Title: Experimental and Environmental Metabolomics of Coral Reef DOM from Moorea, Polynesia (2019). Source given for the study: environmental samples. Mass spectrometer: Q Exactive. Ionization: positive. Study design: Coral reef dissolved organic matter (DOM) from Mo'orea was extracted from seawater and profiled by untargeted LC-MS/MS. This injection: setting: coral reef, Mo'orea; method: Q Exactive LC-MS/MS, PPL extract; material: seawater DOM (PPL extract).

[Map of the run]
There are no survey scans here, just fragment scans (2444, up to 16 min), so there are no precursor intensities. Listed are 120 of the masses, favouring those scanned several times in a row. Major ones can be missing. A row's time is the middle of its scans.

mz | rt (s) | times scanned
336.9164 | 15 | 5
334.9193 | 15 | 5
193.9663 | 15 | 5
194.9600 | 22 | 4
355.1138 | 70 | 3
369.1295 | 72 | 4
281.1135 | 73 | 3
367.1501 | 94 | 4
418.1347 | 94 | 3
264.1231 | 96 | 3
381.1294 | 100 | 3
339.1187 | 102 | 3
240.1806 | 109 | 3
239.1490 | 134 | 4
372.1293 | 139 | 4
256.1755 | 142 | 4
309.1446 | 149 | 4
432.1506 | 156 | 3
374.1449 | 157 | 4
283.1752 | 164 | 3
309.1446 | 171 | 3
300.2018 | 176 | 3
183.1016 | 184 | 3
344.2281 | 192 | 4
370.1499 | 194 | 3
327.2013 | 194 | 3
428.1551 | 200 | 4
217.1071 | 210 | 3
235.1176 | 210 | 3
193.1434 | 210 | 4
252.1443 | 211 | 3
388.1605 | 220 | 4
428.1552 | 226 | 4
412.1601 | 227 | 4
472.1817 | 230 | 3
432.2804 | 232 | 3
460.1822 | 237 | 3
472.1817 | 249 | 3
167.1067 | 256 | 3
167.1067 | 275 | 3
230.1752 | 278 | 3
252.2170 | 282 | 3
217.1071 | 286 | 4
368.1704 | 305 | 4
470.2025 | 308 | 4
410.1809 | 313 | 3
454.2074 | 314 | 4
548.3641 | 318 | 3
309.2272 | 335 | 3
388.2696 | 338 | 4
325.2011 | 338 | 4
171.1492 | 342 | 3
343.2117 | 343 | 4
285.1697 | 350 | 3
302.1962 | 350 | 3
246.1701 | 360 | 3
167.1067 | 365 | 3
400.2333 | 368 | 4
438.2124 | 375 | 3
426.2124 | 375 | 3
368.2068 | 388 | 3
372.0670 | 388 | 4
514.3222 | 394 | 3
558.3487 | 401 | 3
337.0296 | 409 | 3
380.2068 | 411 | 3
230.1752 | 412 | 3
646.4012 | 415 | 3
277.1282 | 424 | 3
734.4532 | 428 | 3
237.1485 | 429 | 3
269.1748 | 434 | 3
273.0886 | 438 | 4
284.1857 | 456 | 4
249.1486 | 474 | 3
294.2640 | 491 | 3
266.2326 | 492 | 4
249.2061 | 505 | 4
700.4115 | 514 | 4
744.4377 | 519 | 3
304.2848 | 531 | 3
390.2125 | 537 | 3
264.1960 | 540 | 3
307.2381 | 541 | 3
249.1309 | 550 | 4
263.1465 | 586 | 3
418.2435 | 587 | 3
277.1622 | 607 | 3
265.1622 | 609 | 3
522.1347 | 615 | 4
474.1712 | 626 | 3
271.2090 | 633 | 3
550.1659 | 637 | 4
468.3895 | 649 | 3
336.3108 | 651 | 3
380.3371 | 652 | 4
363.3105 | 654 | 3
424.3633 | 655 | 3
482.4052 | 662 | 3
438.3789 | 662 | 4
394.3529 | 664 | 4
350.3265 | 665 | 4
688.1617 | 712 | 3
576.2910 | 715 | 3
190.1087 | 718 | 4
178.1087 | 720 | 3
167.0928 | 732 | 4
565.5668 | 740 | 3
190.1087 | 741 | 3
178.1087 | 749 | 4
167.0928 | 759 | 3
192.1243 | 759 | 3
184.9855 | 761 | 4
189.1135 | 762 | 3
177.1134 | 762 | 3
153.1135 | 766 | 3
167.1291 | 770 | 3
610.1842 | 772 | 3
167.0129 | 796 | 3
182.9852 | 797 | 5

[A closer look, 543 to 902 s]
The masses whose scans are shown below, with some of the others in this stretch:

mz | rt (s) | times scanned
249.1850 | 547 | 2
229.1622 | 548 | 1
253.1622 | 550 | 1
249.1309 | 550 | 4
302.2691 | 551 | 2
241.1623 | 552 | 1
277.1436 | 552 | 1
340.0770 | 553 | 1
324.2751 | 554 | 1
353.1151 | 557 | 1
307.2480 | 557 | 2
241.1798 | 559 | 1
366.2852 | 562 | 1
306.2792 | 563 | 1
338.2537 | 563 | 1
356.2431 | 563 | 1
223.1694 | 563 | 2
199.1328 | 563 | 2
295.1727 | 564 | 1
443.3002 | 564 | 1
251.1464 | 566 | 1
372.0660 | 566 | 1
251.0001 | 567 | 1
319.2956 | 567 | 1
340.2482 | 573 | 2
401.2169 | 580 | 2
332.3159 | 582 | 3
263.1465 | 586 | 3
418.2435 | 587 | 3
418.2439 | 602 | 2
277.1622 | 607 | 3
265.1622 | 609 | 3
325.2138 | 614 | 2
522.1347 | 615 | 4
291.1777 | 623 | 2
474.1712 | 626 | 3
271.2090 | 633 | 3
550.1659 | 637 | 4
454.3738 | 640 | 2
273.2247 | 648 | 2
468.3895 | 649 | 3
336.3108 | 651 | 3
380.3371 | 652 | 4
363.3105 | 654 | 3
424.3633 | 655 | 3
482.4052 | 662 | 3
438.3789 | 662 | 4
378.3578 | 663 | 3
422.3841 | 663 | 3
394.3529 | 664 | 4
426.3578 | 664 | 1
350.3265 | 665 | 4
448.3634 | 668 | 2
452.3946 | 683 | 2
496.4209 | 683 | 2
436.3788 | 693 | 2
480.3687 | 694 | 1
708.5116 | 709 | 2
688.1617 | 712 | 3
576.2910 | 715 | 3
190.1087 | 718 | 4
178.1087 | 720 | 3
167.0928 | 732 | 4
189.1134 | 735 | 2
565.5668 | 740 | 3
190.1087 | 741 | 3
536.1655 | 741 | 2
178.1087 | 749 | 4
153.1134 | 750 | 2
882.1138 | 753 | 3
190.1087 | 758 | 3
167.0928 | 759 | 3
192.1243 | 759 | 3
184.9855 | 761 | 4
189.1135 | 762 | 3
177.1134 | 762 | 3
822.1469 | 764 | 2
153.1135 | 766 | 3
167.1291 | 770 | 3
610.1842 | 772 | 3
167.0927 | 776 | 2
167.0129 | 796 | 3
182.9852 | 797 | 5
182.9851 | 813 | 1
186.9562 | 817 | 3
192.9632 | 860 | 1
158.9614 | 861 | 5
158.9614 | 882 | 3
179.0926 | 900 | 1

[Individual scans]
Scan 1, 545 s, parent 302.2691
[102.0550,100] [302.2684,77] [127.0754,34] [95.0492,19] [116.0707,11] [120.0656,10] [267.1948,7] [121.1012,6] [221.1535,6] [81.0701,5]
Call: [M+H]+ of C17H35NO3; probably CCCCCCCCCCCCCNC(C(=O)O)C(C)O or a near isomer. (p = 0.78).
Peak assignments: 81.0701 C6H9+; 95.0492 C6H7O+; 102.0550 C4H8NO2+; 116.0707 C5H10NO2+ loss of C12H26O; 120.0656 C4H10NO3+ loss of C13H26; 121.1012 C9H13+; 127.0754 C7H11O2+; 302.2684 C17H36NO3+ (precursor)
Chance of each structure for C17H35NO3 [M+H]+: CCCCCCCCCCCCCNC(C(=O)O)C(C)O, p=22%; not listed, p=78%

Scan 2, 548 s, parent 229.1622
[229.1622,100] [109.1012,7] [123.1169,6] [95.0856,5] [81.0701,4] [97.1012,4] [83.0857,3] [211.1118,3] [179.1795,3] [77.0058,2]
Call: Ion C13H25OS+, likely [M+H]+ of C13H24OS; structure open. (p = 0.89).
Peak assignments: 77.0058 C2H5OS+ loss of C11H20; 81.0701 C6H9+ loss of C7H16OS; 83.0857 C6H11+ loss of C7H14OS; 95.0856 C7H11+ loss of C6H14OS; 97.1012 C7H13+ loss of C6H12OS; 109.1012 C8H13+ loss of C5H12OS; 123.1169 C9H15+ loss of C4H10OS; 179.1795 C13H23+ loss of H2OS; 229.1622 C13H25OS+ (precursor)

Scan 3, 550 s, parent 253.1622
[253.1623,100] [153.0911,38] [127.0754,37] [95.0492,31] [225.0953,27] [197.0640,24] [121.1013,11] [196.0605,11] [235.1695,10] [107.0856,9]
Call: Tentative composition C15H25OS+. This ion alone may not settle the call.

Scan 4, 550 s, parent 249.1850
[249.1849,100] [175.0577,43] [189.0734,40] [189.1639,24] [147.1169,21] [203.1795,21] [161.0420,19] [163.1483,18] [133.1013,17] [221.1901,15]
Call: The ion is C16H25O2+. (p = 1.00).
Peak assignments: 133.1013 C10H13+ loss of C6H12O2; 147.1169 C11H15+ loss of C5H10O2; 163.1483 C12H19+ loss of C4H6O2; 189.1639 C14H21+ loss of C2H4O2; 203.1795 C15H23+ loss of CH2O2; 221.1901 C15H25O+ loss of CO; 249.1849 C16H25O2+ (precursor)

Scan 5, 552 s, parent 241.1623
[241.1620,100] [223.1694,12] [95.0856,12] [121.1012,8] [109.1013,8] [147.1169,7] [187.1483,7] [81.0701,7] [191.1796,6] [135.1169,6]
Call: Ion C14H25OS+, likely [M+H]+ of C14H24OS; structure open. (p = 0.80).
Peak assignments: 81.0701 C6H9+ loss of C8H16OS; 95.0856 C7H11+ loss of C7H14OS; 109.1013 C8H13+ loss of C6H12OS; 121.1012 C9H13+ loss of C5H12OS; 135.1169 C10H15+ loss of C4H10OS; 147.1169 C11H15+; 187.1483 C14H19+; 191.1796 C14H23+ loss of H2OS; 241.1620 C14H25OS+ (precursor)

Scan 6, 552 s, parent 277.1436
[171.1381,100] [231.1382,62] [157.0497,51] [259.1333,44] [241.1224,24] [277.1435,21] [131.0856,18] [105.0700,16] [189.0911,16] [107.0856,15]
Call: The ion is C16H21O4+. (p = 1.00).
Peak assignments: 105.0700 C8H9+ loss of C8H12O4; 107.0856 C8H11+ loss of C8H10O4; 131.0856 C10H11+ loss of C6H10O4; 157.0497 C7H9O4+ loss of C9H12; 189.0911 C12H13O2+ loss of C4H8O2; 231.1382 C15H19O2+ loss of CH2O2; 241.1224 C16H17O2+ loss of 2 H2O; 259.1333 C16H19O3+ loss of H2O; 277.1435 C16H21O4+ (precursor)

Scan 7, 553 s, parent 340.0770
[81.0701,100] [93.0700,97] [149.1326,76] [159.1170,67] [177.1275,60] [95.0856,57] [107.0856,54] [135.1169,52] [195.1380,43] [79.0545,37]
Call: Low-mass fragments fit 135.1169 C10H15+, 107.0856 C8H11+, 95.0856 C7H11+, 93.0700 C7H9+, 81.0701 C6H9+, 79.0545 C6H7+. Tentative formulas, best first: C16H19ClNO3S+ 0.37. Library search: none.

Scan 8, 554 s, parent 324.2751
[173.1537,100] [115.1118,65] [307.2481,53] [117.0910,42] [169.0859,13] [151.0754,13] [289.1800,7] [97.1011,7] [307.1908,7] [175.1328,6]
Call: Mass differences fit NH3 to 307.2481. Low-mass fragments fit 117.0910 C6H13O2+, 115.1118 C7H15O+, 97.1011 C7H13+. No confident formula. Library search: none.

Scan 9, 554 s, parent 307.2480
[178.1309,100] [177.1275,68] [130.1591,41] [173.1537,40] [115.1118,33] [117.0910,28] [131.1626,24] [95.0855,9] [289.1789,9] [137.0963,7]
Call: The ion is C16H35O5+. A better scan would help confirm this. Much of the strong signal is not assigned to this ion.

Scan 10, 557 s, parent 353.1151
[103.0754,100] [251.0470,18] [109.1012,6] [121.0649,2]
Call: Ion C17H22O6P+, likely [M+H]+ of C17H21O6P; structure open. (p = 0.74). Likely class: Organic phosphoric acids and derivatives.
Peak assignments: 103.0754 C5H11O2+; 109.1012 C8H13+; 251.0470 C12H12O4P+ loss of C5H10O2
Chance of each structure for C17H21O6P [M+H]+: COCCOCCOP(=O)(Oc1ccccc1)Oc1ccccc1 (in silico), p=18%; not listed, p=82%

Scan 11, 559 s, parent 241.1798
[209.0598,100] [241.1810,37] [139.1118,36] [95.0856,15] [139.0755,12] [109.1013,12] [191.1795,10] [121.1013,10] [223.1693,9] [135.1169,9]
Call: Ion C14H25O3+, likely [M+H]+ of C14H24O3; structure open.

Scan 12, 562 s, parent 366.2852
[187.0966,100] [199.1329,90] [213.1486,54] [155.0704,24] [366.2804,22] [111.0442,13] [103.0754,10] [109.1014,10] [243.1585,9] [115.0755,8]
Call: Tentative composition C18H40NO6+. This ion alone may not settle the call. (p = 0.63).
Peak assignments: 103.0754 C5H11O2+; 109.1014 C8H13+; 111.0442 C6H7O2+; 115.0755 C6H11O2+; 155.0704 C8H11O3+; 187.0966 C9H15O4+; 199.1329 C11H19O3+

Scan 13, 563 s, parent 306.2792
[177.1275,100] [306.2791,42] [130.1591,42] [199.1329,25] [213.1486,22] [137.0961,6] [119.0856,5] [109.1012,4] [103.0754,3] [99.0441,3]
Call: Ion C20H36NO+, likely [M+H]+ of C20H35NO; structure open. (p = 0.83).
Peak assignments: 109.1012 C8H13+ loss of C12H23NO; 119.0856 C9H11+ loss of C11H25NO; 130.1591 C8H20N+ loss of C12H16O; 137.0961 C9H13O+ loss of C11H23N; 177.1275 C12H17O+ loss of C8H19N; 306.2791 C20H36NO+ (precursor)
Chance of each structure for C20H35NO [M+H]+: 2-tert-butyl-6-[(dibutylamino)methyl]-4-methylphenol, CCCCN(CCCC)Cc1cc(C)cc(C(C)(C)C)c1O, p=10%; not listed, p=90%

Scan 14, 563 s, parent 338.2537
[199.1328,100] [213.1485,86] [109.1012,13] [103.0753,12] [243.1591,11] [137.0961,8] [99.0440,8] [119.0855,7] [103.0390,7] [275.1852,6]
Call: Ion C16H36NO6+, likely [M+NH4]+ of C16H32O6; structure open. Much of the strong signal is not assigned to this ion.

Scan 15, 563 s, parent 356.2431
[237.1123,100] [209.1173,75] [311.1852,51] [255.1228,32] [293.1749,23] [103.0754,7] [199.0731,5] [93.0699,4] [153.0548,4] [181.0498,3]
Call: Ion C19H34NO5+, likely [M+NH4]+ of C19H30O5; structure open. (p = 0.87).
Peak assignments: 93.0699 C7H9+; 103.0754 C5H11O2+; 209.1173 C12H17O3+ loss of C7H17NO2; 255.1228 C13H19O5+ loss of C6H15N; 293.1749 C17H25O4+; 311.1852 C17H27O5+ loss of C2H7N

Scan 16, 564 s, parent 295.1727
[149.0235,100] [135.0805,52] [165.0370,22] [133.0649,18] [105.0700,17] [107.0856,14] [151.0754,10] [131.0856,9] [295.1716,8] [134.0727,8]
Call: Tentative composition C17H27O2S+. A better scan would help confirm this. (p = 0.78).
Peak assignments: 105.0700 C8H9+ loss of C9H18O2S; 107.0856 C8H11+ loss of C9H16O2S; 131.0856 C10H11+ loss of C7H16O2S; 133.0649 C9H9O+ loss of C8H18OS; 135.0805 C9H11O+ loss of C8H16OS; 151.0754 C9H11O2+ loss of C8H16S; 165.0370 C9H9OS+ loss of C8H18O; 295.1716 C17H27O2S+ (precursor)

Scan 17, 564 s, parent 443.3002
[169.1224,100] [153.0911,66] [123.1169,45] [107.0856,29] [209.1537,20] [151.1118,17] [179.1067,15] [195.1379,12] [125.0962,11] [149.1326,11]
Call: Ion C24H43O7+, likely [M+H]+ of C24H42O7; structure open. (p = 0.85).
Peak assignments: 107.0856 C8H11+; 123.1169 C9H15+; 125.0962 C8H13O+; 149.1326 C11H17+; 151.1118 C10H15O+; 153.0911 C9H13O2+; 169.1224 C10H17O2+; 179.1067 C11H15O2+; 195.1379 C12H19O2+; 209.1537 C13H21O2+

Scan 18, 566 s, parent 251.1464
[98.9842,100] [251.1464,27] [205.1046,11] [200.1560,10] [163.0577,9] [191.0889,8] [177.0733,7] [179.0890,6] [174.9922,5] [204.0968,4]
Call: Tentative composition C15H23OS+. A better scan would help confirm this. Much of the strong signal is not assigned to this ion.

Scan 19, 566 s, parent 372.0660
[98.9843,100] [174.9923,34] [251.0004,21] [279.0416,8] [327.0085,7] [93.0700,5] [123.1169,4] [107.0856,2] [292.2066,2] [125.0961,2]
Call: Tentative composition C11H26Cl3NO4P+. (p = 0.54).
Peak assignments: 93.0700 C7H9+; 327.0085 C9H19Cl3O4P+ loss of C2H7N

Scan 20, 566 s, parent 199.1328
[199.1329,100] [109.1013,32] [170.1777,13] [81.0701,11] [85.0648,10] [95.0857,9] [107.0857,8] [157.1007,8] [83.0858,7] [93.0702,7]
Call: Ion C11H19O3+, likely [M+H]+ of C11H18O3; structure open. (p = 0.86).
Peak assignments: 81.0701 C6H9+ loss of C5H10O3; 83.0858 C6H11+ loss of C5H8O3; 85.0648 C5H9O+ loss of C6H10O2; 93.0702 C7H9+ loss of C4H10O3; 95.0857 C7H11+ loss of C4H8O3; 107.0857 C8H11+ loss of C3H8O3; 109.1013 C8H13+ loss of C3H6O3; 199.1329 C11H19O3+ (precursor)

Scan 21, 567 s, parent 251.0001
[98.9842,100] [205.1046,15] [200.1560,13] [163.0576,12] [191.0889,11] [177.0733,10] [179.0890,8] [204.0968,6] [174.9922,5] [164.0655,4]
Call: [M+H]+ of C6H13Cl2O4P; best candidate, uncertain: Bis-(1-chloro-2-propyl) phosphate, CC(CCl)OP(=O)(O)OC(C)CCl. (p = 0.50). Likely class: Organic phosphoric acids and derivatives.
Chance of each structure for C6H13Cl2O4P [M+H]+: Bis-(1-chloro-2-propyl) phosphate, CC(CCl)OP(=O)(O)OC(C)CCl, p=50%; bis(2-chloropropyl) hydrogen phosphate, CC(Cl)COP(=O)(O)OCC(C)Cl, p=4%; not listed, p=46%

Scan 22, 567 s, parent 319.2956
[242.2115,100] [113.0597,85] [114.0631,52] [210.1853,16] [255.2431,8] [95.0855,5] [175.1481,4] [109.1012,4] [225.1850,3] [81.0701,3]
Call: Tentative composition C17H39N2O3+. This ion alone may not settle the call. (p = 0.86).
Peak assignments: 95.0855 C7H11+; 113.0597 C6H9O2+; 242.2115 C14H28NO2+; 255.2431 C15H31N2O+

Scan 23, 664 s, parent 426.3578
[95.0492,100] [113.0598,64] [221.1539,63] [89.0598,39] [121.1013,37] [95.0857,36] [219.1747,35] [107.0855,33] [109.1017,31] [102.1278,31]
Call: The ion is C25H48NO4+. (p = 0.94).
Peak assignments: 95.0492 C6H7O+; 95.0857 C7H11+; 107.0855 C8H11+; 109.1017 C8H13+; 113.0598 C6H9O2+; 121.1013 C9H13+; 219.1747 C15H23O+; 221.1539 C14H21O2+

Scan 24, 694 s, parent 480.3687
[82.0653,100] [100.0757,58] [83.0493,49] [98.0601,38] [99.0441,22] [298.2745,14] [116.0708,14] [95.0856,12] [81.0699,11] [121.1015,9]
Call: Tentative composition C28H50NO5+. This ion alone may not settle the call. (p = 0.63).
Peak assignments: 81.0699 C6H9+; 82.0653 C5H8N+; 83.0493 C5H7O+; 95.0856 C7H11+; 98.0601 C5H8NO+; 99.0441 C5H7O2+; 100.0757 C5H10NO+; 116.0708 C5H10NO2+; 121.1015 C9H13+; 298.2745 C18H36NO2+ loss of C10H14O3

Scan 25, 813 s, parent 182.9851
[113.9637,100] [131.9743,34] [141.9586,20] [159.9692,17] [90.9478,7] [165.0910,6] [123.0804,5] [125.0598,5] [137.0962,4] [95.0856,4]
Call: Reads as iron adduct ion (FeC5H7N2O2+). (p = 0.93)

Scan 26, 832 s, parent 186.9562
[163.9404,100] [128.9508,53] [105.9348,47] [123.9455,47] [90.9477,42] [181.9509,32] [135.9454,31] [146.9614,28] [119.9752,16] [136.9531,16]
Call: Reads as inorganic or metal-containing ion. (p = 0.80)

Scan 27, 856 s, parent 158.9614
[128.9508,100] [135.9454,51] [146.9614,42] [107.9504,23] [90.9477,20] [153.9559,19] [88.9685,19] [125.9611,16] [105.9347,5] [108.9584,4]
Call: Reads as salt cluster ion. (p = 0.80)

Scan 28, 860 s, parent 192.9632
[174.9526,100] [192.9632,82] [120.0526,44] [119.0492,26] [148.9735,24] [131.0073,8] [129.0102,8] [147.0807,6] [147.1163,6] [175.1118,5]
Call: Tentative composition C7H5Cl2O2+. What was isolated is the M+2 isotope of that ion.

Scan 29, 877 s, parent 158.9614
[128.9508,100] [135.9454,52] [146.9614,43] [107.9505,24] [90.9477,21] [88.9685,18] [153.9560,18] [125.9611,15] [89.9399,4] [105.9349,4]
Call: Reads as salt cluster ion. (p = 0.80)

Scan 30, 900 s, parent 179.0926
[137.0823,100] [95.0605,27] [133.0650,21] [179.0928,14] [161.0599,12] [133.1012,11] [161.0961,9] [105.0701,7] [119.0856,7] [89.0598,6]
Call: Tentative composition C8H11N4O+. (p = 0.65).
Peak assignments: 95.0605 C5H7N2+ loss of C3H4N2O; 137.0823 C6H9N4+ loss of C2H2O; 179.0928 C8H11N4O+ (precursor)

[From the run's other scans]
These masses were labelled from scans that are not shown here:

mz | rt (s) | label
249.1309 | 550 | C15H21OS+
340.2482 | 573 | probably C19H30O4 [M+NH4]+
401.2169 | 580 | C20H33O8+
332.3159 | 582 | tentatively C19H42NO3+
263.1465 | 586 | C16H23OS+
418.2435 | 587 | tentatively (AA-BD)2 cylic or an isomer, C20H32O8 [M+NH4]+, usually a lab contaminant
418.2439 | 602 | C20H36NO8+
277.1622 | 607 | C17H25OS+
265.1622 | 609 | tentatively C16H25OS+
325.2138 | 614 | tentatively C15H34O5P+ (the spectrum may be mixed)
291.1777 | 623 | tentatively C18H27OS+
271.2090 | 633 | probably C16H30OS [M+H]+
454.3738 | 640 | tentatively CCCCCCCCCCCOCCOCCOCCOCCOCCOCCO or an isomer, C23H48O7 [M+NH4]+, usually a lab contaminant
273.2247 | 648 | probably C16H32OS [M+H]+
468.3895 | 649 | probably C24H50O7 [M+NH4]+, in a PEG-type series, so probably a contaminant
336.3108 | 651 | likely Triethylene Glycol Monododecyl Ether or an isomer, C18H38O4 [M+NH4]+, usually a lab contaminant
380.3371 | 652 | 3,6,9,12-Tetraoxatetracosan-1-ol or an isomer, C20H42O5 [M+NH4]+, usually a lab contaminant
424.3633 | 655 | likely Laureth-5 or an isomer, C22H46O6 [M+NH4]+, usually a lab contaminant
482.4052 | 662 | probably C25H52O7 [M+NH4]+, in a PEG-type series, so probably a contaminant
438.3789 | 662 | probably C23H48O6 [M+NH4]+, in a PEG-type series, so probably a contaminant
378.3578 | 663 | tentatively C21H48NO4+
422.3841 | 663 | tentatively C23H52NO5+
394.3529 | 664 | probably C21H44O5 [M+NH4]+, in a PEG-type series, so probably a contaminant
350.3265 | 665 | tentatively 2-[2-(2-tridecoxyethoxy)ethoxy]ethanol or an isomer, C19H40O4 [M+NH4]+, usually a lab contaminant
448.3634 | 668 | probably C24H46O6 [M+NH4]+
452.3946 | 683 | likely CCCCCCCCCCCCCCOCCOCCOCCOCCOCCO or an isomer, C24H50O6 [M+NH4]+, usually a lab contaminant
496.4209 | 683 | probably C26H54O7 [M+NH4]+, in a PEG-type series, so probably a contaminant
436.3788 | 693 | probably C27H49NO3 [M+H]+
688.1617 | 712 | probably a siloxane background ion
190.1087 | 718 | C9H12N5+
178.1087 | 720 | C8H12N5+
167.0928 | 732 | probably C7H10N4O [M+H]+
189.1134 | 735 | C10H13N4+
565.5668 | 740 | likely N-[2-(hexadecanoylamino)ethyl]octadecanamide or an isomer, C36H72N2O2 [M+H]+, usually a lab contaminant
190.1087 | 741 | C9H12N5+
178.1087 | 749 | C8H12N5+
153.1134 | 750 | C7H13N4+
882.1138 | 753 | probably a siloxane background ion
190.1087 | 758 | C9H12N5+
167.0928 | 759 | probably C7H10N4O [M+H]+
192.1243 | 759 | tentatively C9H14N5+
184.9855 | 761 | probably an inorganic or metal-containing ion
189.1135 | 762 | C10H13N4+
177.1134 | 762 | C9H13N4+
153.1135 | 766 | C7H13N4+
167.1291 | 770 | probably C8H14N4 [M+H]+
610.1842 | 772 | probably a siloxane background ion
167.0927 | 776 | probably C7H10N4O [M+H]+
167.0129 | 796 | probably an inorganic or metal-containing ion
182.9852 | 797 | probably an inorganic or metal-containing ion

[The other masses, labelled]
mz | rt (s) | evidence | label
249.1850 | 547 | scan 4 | C16H25O2+
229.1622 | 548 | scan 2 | probably C13H24OS [M+H]+
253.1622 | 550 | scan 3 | tentatively C15H25OS+
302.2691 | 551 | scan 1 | likely CCCCCCCCCCCCCNC(C(=O)O)C(C)O or an isomer, C17H35NO3 [M+H]+
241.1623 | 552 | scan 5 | probably C14H24OS [M+H]+
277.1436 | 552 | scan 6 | C16H21O4+
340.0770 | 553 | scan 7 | unlabelled
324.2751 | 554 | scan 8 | unlabelled
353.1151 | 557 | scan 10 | probably C17H21O6P [M+H]+
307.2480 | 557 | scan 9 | probably C16H35O5+ (the spectrum may be mixed)
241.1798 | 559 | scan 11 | probably C14H24O3 [M+H]+
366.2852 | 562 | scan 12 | tentatively C18H40NO6+
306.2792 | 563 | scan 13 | probably C20H35NO [M+H]+
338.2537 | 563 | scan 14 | probably C16H32O6 [M+NH4]+ (the spectrum may be mixed)
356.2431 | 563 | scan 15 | probably C19H30O5 [M+NH4]+
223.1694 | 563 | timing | probably [M+H-H2O]+ of the molecule that gives 241.1798 (C14H24O3)
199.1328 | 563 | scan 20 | probably C11H18O3 [M+H]+
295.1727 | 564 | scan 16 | tentatively C17H27O2S+
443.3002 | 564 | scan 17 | probably C24H42O7 [M+H]+
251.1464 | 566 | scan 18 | tentatively C15H23OS+ (the spectrum may be mixed)
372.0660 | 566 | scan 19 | tentatively C11H26Cl3NO4P+
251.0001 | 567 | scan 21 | tentatively Bis-(1-chloro-2-propyl) phosphate, C6H13Cl2O4P [M+H]+, usually a lab contaminant
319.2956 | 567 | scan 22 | tentatively C17H39N2O3+
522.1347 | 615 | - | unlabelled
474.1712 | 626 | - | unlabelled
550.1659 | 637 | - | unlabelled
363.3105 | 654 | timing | probably [M+H]+ of the molecule that gives 380.3371 (3,6,9,12-Tetraoxatetracosan-1-ol or an isomer), usually a lab contaminant
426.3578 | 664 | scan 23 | C25H48NO4+
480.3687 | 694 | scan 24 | tentatively C28H50NO5+
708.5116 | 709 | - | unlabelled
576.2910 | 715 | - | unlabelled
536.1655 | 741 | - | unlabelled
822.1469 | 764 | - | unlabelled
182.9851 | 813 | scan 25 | probably an iron adduct ion
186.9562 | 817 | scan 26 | probably an inorganic or metal-containing ion
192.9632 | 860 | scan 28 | perhaps an isotope peak of C7H5Cl2O2+
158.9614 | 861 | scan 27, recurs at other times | probably a salt cluster ion (perhaps background, or a peak's tail)
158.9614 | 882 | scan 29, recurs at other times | probably a salt cluster ion (perhaps background, or a peak's tail)
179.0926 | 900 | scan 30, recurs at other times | tentatively C8H11N4O+ (perhaps background, or a peak's tail)

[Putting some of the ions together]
- At 559 s, 2 masses probably come from one molecule, C14H24O3: 241.1798 [M+H]+ and 223.1694 [M+H-H2O]+.
- At 652 s, 2 masses probably come from one molecule, 3,6,9,12-Tetraoxatetracosan-1-ol or an isomer (C20H42O5), usually a lab contaminant: 380.3371 [M+NH4]+ and 363.3105 [M+H]+.